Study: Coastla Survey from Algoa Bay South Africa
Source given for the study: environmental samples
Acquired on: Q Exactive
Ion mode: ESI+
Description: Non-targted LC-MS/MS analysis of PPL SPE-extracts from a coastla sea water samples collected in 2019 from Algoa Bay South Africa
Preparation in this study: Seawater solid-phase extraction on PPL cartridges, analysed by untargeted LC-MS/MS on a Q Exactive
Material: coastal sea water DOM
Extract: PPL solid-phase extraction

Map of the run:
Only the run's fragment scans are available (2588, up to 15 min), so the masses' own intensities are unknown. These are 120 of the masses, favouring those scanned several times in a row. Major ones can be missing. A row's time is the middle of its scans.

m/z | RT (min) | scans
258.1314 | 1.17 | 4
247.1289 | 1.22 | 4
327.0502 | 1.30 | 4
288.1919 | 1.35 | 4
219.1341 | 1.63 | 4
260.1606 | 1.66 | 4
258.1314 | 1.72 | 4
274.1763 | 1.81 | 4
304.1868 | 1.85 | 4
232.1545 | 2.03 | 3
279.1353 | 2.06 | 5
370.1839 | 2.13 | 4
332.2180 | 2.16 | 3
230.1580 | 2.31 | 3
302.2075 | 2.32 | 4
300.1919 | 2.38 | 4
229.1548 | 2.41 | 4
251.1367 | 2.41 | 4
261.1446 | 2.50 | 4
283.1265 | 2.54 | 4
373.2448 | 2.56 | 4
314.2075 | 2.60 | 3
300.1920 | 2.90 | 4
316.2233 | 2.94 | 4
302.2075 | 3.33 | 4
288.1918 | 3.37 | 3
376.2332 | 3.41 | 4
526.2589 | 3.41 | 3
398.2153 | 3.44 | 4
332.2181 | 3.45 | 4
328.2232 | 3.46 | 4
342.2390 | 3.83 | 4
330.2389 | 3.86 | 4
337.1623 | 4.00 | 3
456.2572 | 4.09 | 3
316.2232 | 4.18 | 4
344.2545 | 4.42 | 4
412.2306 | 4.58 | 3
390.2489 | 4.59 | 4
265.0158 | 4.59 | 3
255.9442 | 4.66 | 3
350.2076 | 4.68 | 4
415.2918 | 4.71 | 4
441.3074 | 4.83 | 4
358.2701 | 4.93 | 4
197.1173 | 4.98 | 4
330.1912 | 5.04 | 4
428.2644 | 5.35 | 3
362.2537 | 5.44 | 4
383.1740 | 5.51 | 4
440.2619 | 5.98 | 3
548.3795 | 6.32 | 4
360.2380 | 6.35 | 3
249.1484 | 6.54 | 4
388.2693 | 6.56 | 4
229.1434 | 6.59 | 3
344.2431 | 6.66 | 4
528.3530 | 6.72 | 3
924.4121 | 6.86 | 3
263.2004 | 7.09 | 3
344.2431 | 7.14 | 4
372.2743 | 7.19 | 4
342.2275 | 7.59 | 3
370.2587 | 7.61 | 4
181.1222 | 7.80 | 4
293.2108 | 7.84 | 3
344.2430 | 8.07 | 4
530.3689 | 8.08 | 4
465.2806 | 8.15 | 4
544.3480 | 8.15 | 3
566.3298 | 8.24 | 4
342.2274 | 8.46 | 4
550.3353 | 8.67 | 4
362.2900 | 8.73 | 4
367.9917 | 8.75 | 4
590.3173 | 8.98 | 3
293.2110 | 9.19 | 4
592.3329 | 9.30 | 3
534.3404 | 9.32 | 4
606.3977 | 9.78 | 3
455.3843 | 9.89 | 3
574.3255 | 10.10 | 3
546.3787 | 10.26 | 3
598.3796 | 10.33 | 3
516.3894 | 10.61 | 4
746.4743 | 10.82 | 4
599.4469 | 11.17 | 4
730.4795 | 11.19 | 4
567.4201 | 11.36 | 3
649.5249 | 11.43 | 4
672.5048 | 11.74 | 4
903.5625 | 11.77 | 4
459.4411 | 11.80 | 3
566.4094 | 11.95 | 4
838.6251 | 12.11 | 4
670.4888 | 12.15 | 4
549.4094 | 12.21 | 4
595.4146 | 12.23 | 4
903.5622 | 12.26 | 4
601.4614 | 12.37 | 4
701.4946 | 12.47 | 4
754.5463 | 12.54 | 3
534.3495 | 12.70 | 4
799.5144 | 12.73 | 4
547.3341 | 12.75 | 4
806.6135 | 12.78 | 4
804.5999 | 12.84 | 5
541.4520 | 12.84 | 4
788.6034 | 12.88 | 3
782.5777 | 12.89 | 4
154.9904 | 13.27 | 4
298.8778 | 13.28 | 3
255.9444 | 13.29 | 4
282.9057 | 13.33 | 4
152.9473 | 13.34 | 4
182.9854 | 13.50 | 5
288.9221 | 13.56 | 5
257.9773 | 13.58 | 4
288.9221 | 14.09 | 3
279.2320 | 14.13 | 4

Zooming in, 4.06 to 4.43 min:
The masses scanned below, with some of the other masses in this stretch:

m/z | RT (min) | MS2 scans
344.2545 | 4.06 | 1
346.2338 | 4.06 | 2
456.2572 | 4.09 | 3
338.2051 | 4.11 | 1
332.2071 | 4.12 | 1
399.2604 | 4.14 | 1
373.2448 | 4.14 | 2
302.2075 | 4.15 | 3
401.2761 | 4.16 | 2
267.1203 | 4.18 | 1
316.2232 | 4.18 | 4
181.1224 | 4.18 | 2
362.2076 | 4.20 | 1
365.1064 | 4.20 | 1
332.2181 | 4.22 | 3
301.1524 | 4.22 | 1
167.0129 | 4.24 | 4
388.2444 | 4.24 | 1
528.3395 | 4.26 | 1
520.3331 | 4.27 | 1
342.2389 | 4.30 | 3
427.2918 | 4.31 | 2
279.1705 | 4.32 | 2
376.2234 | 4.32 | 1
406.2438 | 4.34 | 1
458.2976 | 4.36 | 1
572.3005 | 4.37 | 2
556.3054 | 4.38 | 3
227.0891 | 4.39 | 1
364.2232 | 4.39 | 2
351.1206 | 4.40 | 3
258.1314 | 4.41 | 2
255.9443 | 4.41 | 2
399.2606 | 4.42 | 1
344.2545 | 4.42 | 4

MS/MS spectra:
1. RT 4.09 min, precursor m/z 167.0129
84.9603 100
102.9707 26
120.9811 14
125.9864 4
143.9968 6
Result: Likely inorganic or metal-containing ion.

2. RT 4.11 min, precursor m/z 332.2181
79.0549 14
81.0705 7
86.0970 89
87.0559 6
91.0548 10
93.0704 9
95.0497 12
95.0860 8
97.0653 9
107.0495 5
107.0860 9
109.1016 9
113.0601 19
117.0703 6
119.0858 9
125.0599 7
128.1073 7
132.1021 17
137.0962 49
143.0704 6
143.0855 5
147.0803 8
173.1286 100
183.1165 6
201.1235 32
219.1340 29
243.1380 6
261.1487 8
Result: Likely formula C15H29N3O5 ([M+H]+, ion C15H30N3O5+).
Possible structures for C15H29N3O5 [M+H]+ (probability):
- Ser-Leu-Leu, CC(C)CC(NC(=O)C(CC(C)C)NC(=O)C(N)CO)C(=O)O 21%
- Ser-Ile-Ile, CCC(C)C(NC(=O)C(NC(=O)C(N)CO)C(C)CC)C(=O)O 6%
- Ser-Ile-Leu, CCC(C)C(NC(=O)C(N)CO)C(=O)NC(CC(C)C)C(=O)O 5%
- Leu-Ser-Leu, CC(C)CC(N)C(=O)NC(CO)C(=O)NC(CC(C)C)C(=O)O 5%
- Leu-Ser-Ile, CCC(C)C(NC(=O)C(CO)NC(=O)C(N)CC(C)C)C(=O)O 5%
- something else 58%
Peak assignments:
- 219.1340 C9H19N2O4+ (C6H11NO lost)
- 201.1235 C9H17N2O3+ (C6H13NO2 lost)
- 183.1165 C14H15+
- 173.1286 C8H17N2O2+ (C7H13NO3 lost)
- 147.0803 C10H11O+
- 143.0855 C11H11+
- 143.0704 C7H11O3+ (C8H19N3O2 lost)
- 137.0962 C9H13O+ (C6H17N3O4 lost)
- 132.1021 C6H14NO2+
- 128.1073 C7H14NO+
- 125.0599 C7H9O2+
- 119.0858 C9H11+
- 117.0703 C9H9+
- 113.0601 C6H9O2+
- 109.1016 C8H13+
- 107.0860 C8H11+
- 107.0495 C7H7O+
- 97.0653 C6H9O+
- 95.0860 C7H11+
- 95.0497 C6H7O+
- 93.0704 C7H9+
- 91.0548 C7H7+
- 87.0559 C3H7N2O+
- 86.0970 C5H12N+
- 81.0705 C6H9+
- 79.0549 C6H7+

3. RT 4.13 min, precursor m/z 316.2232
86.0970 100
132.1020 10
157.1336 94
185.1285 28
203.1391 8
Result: Likely formula C15H29N3O4 ([M+H]+, ion C15H30N3O4+).
Possible structures for C15H29N3O4 [M+H]+ (probability):
- Ala-Ile-Ile, CCC(C)C(NC(=O)C(NC(=O)C(C)N)C(C)CC)C(=O)O 8%
- Ala-Ile-Leu, CCC(C)C(NC(=O)C(C)N)C(=O)NC(CC(C)C)C(=O)O 6%
- Ala-Leu-Ile, CCC(C)C(NC(=O)C(CC(C)C)NC(=O)C(C)N)C(=O)O 5%
- Ala-Leu-Leu, CC(C)CC(NC(=O)C(CC(C)C)NC(=O)C(C)N)C(=O)O 3%
- something else 78%
Peak assignments:
- 203.1391 C9H19N2O3+ (C6H11NO lost)
- 185.1285 C9H17N2O2+ (C6H13NO2 lost)
- 157.1336 C8H17N2O+ (C7H13NO3 lost)
- 132.1020 C6H14NO2+ (C9H16N2O2 lost)
- 86.0970 C5H12N+

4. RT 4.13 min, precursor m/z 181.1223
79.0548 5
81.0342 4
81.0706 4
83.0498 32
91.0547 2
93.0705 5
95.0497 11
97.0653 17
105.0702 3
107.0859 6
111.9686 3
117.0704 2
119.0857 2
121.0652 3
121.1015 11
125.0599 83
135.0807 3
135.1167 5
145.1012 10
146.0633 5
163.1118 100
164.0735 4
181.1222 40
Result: The ion is C11H17O2+. Possibly formed in the source.
Peak assignments:
- 181.1222 C11H17O2+ precursor
- 163.1118 C11H15O+ (H2O lost)
- 145.1012 C11H13+ (2 H2O lost)
- 135.1167 C10H15+ (CH2O2 lost)
- 125.0599 C7H9O2+ (C4H8 lost)
- 121.1015 C9H13+ (C2H4O2 lost)
- 107.0859 C8H11+ (C3H6O2 lost)
- 97.0653 C6H9O+ (C5H8O lost)
- 95.0497 C6H7O+ (C5H10O lost)
- 93.0705 C7H9+ (C4H8O2 lost)
- 83.0498 C5H7O+ (C6H10O lost)
- 81.0342 C5H5O+ (C6H12O lost)
- 79.0548 C6H7+ (C5H10O2 lost)

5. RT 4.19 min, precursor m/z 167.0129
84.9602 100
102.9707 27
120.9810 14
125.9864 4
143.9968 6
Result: Likely inorganic or metal-containing ion.

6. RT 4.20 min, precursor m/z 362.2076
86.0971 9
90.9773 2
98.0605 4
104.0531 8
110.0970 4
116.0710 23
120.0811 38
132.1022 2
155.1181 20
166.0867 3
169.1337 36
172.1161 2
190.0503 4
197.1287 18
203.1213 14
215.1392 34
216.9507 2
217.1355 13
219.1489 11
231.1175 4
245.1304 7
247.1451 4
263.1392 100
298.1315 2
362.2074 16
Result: Likely formula C19H27N3O4 ([M+H]+, ion C19H28N3O4+).
Possible structures for C19H27N3O4 [M+H]+ (probability):
- Val-Pro-Phe, CC(C)C(N)C(=O)N1CCCC1C(=O)NC(Cc1ccccc1)C(=O)O 49%
- Val-Phe-Pro, CC(C)C(N)C(=O)NC(Cc1ccccc1)C(=O)N1CCCC1C(=O)O 4%
- Phe-Pro-Val, CC(C)C(NC(=O)C1CCCN1C(=O)C(N)Cc1ccccc1)C(=O)O 4%
- something else 43%
Peak assignments:
- 362.2074 C19H28N3O4+ precursor
- 263.1392 C14H19N2O3+ (C5H9NO lost)
- 231.1175 C18H15+
- 219.1489 C13H19N2O+ (C6H9NO3 lost)
- 215.1392 C10H19N2O3+ (C9H9NO lost)
- 197.1287 C10H17N2O2+ (C9H11NO2 lost)
- 169.1337 C9H17N2O+ (C10H11NO3 lost)
- 155.1181 C8H15N2O+
- 120.0811 C8H10N+
- 116.0710 C5H10NO2+
- 86.0971 C5H12N+

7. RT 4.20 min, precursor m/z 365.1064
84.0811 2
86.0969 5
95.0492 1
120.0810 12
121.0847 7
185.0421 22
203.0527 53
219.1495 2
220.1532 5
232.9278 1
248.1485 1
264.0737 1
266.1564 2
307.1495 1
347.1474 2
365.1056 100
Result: Low-mass fragments fit 120.0810 C8H10N+, 86.0969 C5H12N+. Often a marker: 120.0810 (phenylalanine immonium); isomers are possible. Formula candidates: C19H17N4O2S+ 0.29.

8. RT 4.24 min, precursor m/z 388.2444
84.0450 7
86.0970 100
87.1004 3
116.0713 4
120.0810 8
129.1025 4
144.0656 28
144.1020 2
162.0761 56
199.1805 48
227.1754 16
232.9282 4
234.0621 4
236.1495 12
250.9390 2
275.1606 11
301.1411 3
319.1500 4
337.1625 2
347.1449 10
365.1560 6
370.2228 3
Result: Likely formula C18H33N3O6 ([M+H]+, ion C18H34N3O6+).
Peak assignments:
- 275.1606 C12H23N2O5+ (C6H11NO lost)
- 236.1495 C10H22NO5+ (C8H12N2O lost)
- 227.1754 C12H23N2O2+ (C6H11NO4 lost)
- 199.1805 C11H23N2O+ (C7H11NO5 lost)
- 162.0761 C6H12NO4+
- 144.0656 C6H10NO3+
- 120.0810 C8H10N+
- 116.0713 C5H10NO2+
- 86.0970 C5H12N+
- 84.0450 C4H6NO+

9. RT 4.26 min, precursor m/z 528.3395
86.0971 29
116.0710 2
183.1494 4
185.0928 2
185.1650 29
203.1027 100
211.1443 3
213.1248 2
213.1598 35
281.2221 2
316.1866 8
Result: Likely formula C25H45N5O7 ([M+H]+, ion C25H46N5O7+).
Possible structures for C25H45N5O7 [M+H]+ (probability):
- CC(C)CC(NC(=O)C(N)C(C)C)C(=O)NC(CC(C)C)C(=O)N1CCCC1C(=O)NC(CO)C(=O)O 11%
- something else 89%
Peak assignments:
- 316.1866 C14H26N3O5+
- 213.1598 C11H21N2O2+
- 203.1027 C8H15N2O4+
- 185.1650 C10H21N2O+
- 86.0971 C5H12N+

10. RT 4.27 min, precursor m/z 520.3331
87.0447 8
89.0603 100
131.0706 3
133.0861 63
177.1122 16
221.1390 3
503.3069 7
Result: Putatively undecaethylene glycol (C22H46O12, [M+NH4]+): OCCOCCOCCOCCOCCOCCOCCOCCOCCOCCOCCO.
Peak assignments:
- 503.3069 C22H47O12+ (NH3 lost)
- 221.1390 C10H21O5+ (piece *CCOCCOCCOCCOCCO)
- 177.1122 C8H17O4+ (piece *CCOCCOCCOCCO)
- 133.0861 C6H13O3+ (piece *CCOCCOCCO)
- 131.0706 C6H11O3+
- 89.0603 C4H9O2+ (piece *CCOCCO)
- 87.0447 C4H7O2+

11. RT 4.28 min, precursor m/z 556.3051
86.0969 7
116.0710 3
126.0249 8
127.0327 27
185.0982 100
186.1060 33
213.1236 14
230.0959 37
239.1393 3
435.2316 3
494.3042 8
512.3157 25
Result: Neutral losses: CO2 to 512.3157. Low-mass fragments fit 86.0969 C5H12N+.

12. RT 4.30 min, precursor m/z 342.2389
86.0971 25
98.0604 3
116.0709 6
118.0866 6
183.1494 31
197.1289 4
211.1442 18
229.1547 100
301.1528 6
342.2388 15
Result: Level 2: diprotin A | C17H31N3O4 | [M+H]+ | CCC(C)C(N)C(=O)N1CCCC1C(=O)NC(C(=O)O)C(C)CC Stereochemistry is not determined.
Peak assignments:
- 342.2388 C17H32N3O4+ precursor
- 229.1547 C11H21N2O3+ (C6H11NO lost)
- 211.1442 C11H19N2O2+ (C6H13NO2 lost)
- 183.1494 C10H19N2O+ (C7H13NO3 lost)
- 98.0604 C5H8NO+
- 86.0971 C5H12N+

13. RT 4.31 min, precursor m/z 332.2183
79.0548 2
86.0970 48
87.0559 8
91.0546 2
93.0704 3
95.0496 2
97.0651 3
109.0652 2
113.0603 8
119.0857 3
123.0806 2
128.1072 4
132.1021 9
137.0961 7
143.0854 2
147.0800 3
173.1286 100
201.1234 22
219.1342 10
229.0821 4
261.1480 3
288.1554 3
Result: Likely formula C15H29N3O5 ([M+H]+, ion C15H30N3O5+). Likely class: Carboxylic acids and derivatives.
Possible structures for C15H29N3O5 [M+H]+ (probability):
- Ser-Ile-Ile, CCC(C)C(NC(=O)C(NC(=O)C(N)CO)C(C)CC)C(=O)O 16%
- Ser-Ile-Leu, CCC(C)C(NC(=O)C(N)CO)C(=O)NC(CC(C)C)C(=O)O 10%
- Ser-Leu-Leu, CC(C)CC(NC(=O)C(CC(C)C)NC(=O)C(N)CO)C(=O)O 4%
- Ser-Leu-Ile, CCC(C)C(NC(=O)C(CC(C)C)NC(=O)C(N)CO)C(=O)O 4%
- something else 66%
Peak assignments:
- 219.1342 C9H19N2O4+ (C6H11NO lost)
- 201.1234 C9H17N2O3+ (C6H13NO2 lost)
- 173.1286 C8H17N2O2+ (C7H13NO3 lost)
- 137.0961 C9H13O+ (C6H17N3O4 lost)
- 132.1021 C6H14NO2+
- 128.1072 C7H14NO+
- 113.0603 C6H9O2+
- 87.0559 C3H7N2O+
- 86.0970 C5H12N+

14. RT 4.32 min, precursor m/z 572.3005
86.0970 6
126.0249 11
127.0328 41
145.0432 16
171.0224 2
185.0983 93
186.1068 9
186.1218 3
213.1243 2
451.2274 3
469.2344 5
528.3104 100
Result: Neutral losses: CO2 to 528.3104. Low-mass fragments fit 86.0970 C5H12N+.

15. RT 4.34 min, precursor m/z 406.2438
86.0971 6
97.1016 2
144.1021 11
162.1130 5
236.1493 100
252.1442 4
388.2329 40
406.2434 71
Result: Likely formula C19H35NO8 ([M+H]+, ion C19H36NO8+). Likely class: Fatty Acyls.
Peak assignments:
- 406.2434 C19H36NO8+ precursor
- 388.2329 C19H34NO7+ (H2O lost)
- 252.1442 C10H22NO6+ (C9H14O2 lost)
- 236.1493 C10H22NO5+ (C9H14O3 lost)
- 162.1130 C7H16NO3+
- 144.1021 C7H14NO2+
- 86.0971 C5H12N+

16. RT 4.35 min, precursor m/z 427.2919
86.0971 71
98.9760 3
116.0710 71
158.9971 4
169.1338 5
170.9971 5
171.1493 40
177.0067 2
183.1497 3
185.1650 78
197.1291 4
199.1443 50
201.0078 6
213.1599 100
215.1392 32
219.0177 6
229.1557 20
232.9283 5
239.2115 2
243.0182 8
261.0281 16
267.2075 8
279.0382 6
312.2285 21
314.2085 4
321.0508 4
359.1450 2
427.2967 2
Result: Likely formula C21H38N4O5 ([M+H]+, ion C21H39N4O5+).
Possible structures for C21H38N4O5 [M+H]+ (probability):
- CC(C)CC(N)C(=O)NC(C(=O)NC(C(=O)N1CCCC1C(=O)O)C(C)C)C(C)C (in silico) 5%
- CCC(C)C(N)C(=O)NC(C(=O)NC(C(=O)N1CCCC1C(=O)O)C(C)C)C(C)C (in silico) 5%
- something else 90%
Peak assignments:
- 427.2967 C21H39N4O5+ precursor
- 314.2085 C15H28N3O4+ (C6H11NO lost)
- 312.2285 C16H30N3O3+ (C5H9NO2 lost)
- 267.2075 C15H27N2O2+ (C6H12N2O3 lost)
- 229.1557 C11H21N2O3+ (C10H18N2O2 lost)
- 215.1392 C10H19N2O3+
- 213.1599 C11H21N2O2+
- 199.1443 C10H19N2O2+
- 197.1291 C10H17N2O2+
- 185.1650 C10H21N2O+
- 171.1493 C9H19N2O+
- 169.1338 C9H17N2O+
- 116.0710 C5H10NO2+
- 86.0971 C5H12N+

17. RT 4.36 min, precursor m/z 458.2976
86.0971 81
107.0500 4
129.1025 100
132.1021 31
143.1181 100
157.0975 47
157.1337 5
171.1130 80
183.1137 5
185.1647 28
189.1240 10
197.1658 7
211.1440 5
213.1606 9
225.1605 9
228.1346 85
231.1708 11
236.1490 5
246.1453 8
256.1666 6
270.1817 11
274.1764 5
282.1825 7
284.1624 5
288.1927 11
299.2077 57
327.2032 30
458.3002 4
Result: Likely formula C21H39N5O6 ([M+H]+, ion C21H40N5O6+).
Peak assignments:
- 458.3002 C21H40N5O6+ precursor
- 327.2032 C15H27N4O4+ (C6H13NO2 lost)
- 299.2077 C14H27N4O3+ (C7H13NO3 lost)
- 288.1927 C13H26N3O4+ (C8H14N2O2 lost)
- 282.1825 C14H24N3O3+ (C7H16N2O3 lost)
- 274.1764 C12H24N3O4+ (C9H16N2O2 lost)
- 270.1817 C13H24N3O3+ (C8H16N2O3 lost)
- 256.1666 C12H22N3O3+
- 246.1453 C10H20N3O4+
- 236.1490 C10H22NO5+
- 231.1708 C11H23N2O3+
- 228.1346 C10H18N3O3+
- 225.1605 C12H21N2O2+
- 213.1606 C11H21N2O2+
- 211.1440 C11H19N2O2+
- 197.1658 C11H21N2O+
- 189.1240 C8H17N2O3+
- 185.1647 C10H21N2O+
- 183.1137 C9H15N2O2+
- 171.1130 C8H15N2O2+
- 157.1337 C8H17N2O+
- 157.0975 C7H13N2O2+
- 143.1181 C7H15N2O+
- 132.1021 C6H14NO2+
- 129.1025 C6H13N2O+
- 107.0500 C7H7O+
- 86.0971 C5H12N+

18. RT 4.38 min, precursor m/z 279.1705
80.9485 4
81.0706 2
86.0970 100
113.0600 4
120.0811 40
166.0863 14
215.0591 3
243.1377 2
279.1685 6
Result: Tentatively H-Leu-Phe-OH, CC(C)CC(N)C(=O)NC(Cc1ccccc1)C(=O)O or a related isomer (C15H22N2O3, [M+H]+).
Peak assignments:
- 279.1685 C15H23N2O3+ precursor
- 166.0863 C9H12NO2+ (C6H11NO lost)
- 120.0811 C8H10N+ (C7H13NO3 lost)
- 86.0970 C5H12N+ (C10H11NO3 lost)

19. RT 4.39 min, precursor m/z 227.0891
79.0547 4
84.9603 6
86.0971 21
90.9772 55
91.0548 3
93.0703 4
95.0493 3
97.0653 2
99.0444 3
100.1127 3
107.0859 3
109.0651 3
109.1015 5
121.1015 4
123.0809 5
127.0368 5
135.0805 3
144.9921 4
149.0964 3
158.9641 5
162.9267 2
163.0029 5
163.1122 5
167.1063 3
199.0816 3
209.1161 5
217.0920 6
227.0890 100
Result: Low-mass fragments fit 99.0444 C5H7O2+, 91.0548 C7H7+.

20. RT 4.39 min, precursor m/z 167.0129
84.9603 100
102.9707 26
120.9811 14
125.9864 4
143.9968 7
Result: Likely inorganic or metal-containing ion.

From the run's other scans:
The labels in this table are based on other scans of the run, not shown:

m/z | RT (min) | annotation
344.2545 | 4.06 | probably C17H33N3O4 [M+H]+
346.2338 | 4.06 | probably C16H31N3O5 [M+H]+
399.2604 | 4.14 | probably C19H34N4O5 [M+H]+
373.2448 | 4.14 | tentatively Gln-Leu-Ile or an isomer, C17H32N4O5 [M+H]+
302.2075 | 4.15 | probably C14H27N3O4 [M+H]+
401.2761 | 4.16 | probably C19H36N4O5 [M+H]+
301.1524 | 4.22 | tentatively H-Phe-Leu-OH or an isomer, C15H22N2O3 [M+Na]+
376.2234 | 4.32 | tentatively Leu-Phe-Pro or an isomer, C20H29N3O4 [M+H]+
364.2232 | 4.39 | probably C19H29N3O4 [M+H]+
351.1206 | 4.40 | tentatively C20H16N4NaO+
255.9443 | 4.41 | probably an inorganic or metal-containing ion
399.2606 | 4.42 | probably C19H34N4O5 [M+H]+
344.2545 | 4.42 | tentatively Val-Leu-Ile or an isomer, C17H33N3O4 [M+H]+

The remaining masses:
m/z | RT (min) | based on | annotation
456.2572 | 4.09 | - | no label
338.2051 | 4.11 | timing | probably [M+Na]+ of the molecule that gives 316.2232 (C15H29N3O4)
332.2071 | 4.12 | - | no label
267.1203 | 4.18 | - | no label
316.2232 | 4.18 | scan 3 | probably C15H29N3O4 [M+H]+
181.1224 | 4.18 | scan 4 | C11H17O2+
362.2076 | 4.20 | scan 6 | probably C19H27N3O4 [M+H]+
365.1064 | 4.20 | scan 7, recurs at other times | no label (perhaps background, or a peak's tail)
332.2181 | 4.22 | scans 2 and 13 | probably C15H29N3O5 [M+H]+
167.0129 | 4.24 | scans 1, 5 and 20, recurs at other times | probably an inorganic or metal-containing ion (perhaps background, or a peak's tail)
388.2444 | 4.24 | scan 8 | probably C18H33N3O6 [M+H]+
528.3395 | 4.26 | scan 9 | probably C25H45N5O7 [M+H]+
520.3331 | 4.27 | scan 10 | putatively undecaethylene glycol, C22H46O12 [M+NH4]+, usually a lab contaminant
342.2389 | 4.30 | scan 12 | putatively diprotin A or an isomer, C17H31N3O4 [M+H]+
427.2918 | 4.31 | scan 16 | probably C21H38N4O5 [M+H]+
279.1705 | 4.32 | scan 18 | tentatively H-Leu-Phe-OH or an isomer, C15H22N2O3 [M+H]+
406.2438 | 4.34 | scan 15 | probably C19H35NO8 [M+H]+
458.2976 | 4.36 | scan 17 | probably C21H39N5O6 [M+H]+
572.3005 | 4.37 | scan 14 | no label
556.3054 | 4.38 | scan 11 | no label
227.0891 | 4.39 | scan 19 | no label
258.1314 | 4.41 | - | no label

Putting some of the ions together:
- At 4.18 min, 2 masses probably come from one molecule, C15H29N3O4: 316.2232 [M+H]+ and 338.2051 [M+Na]+.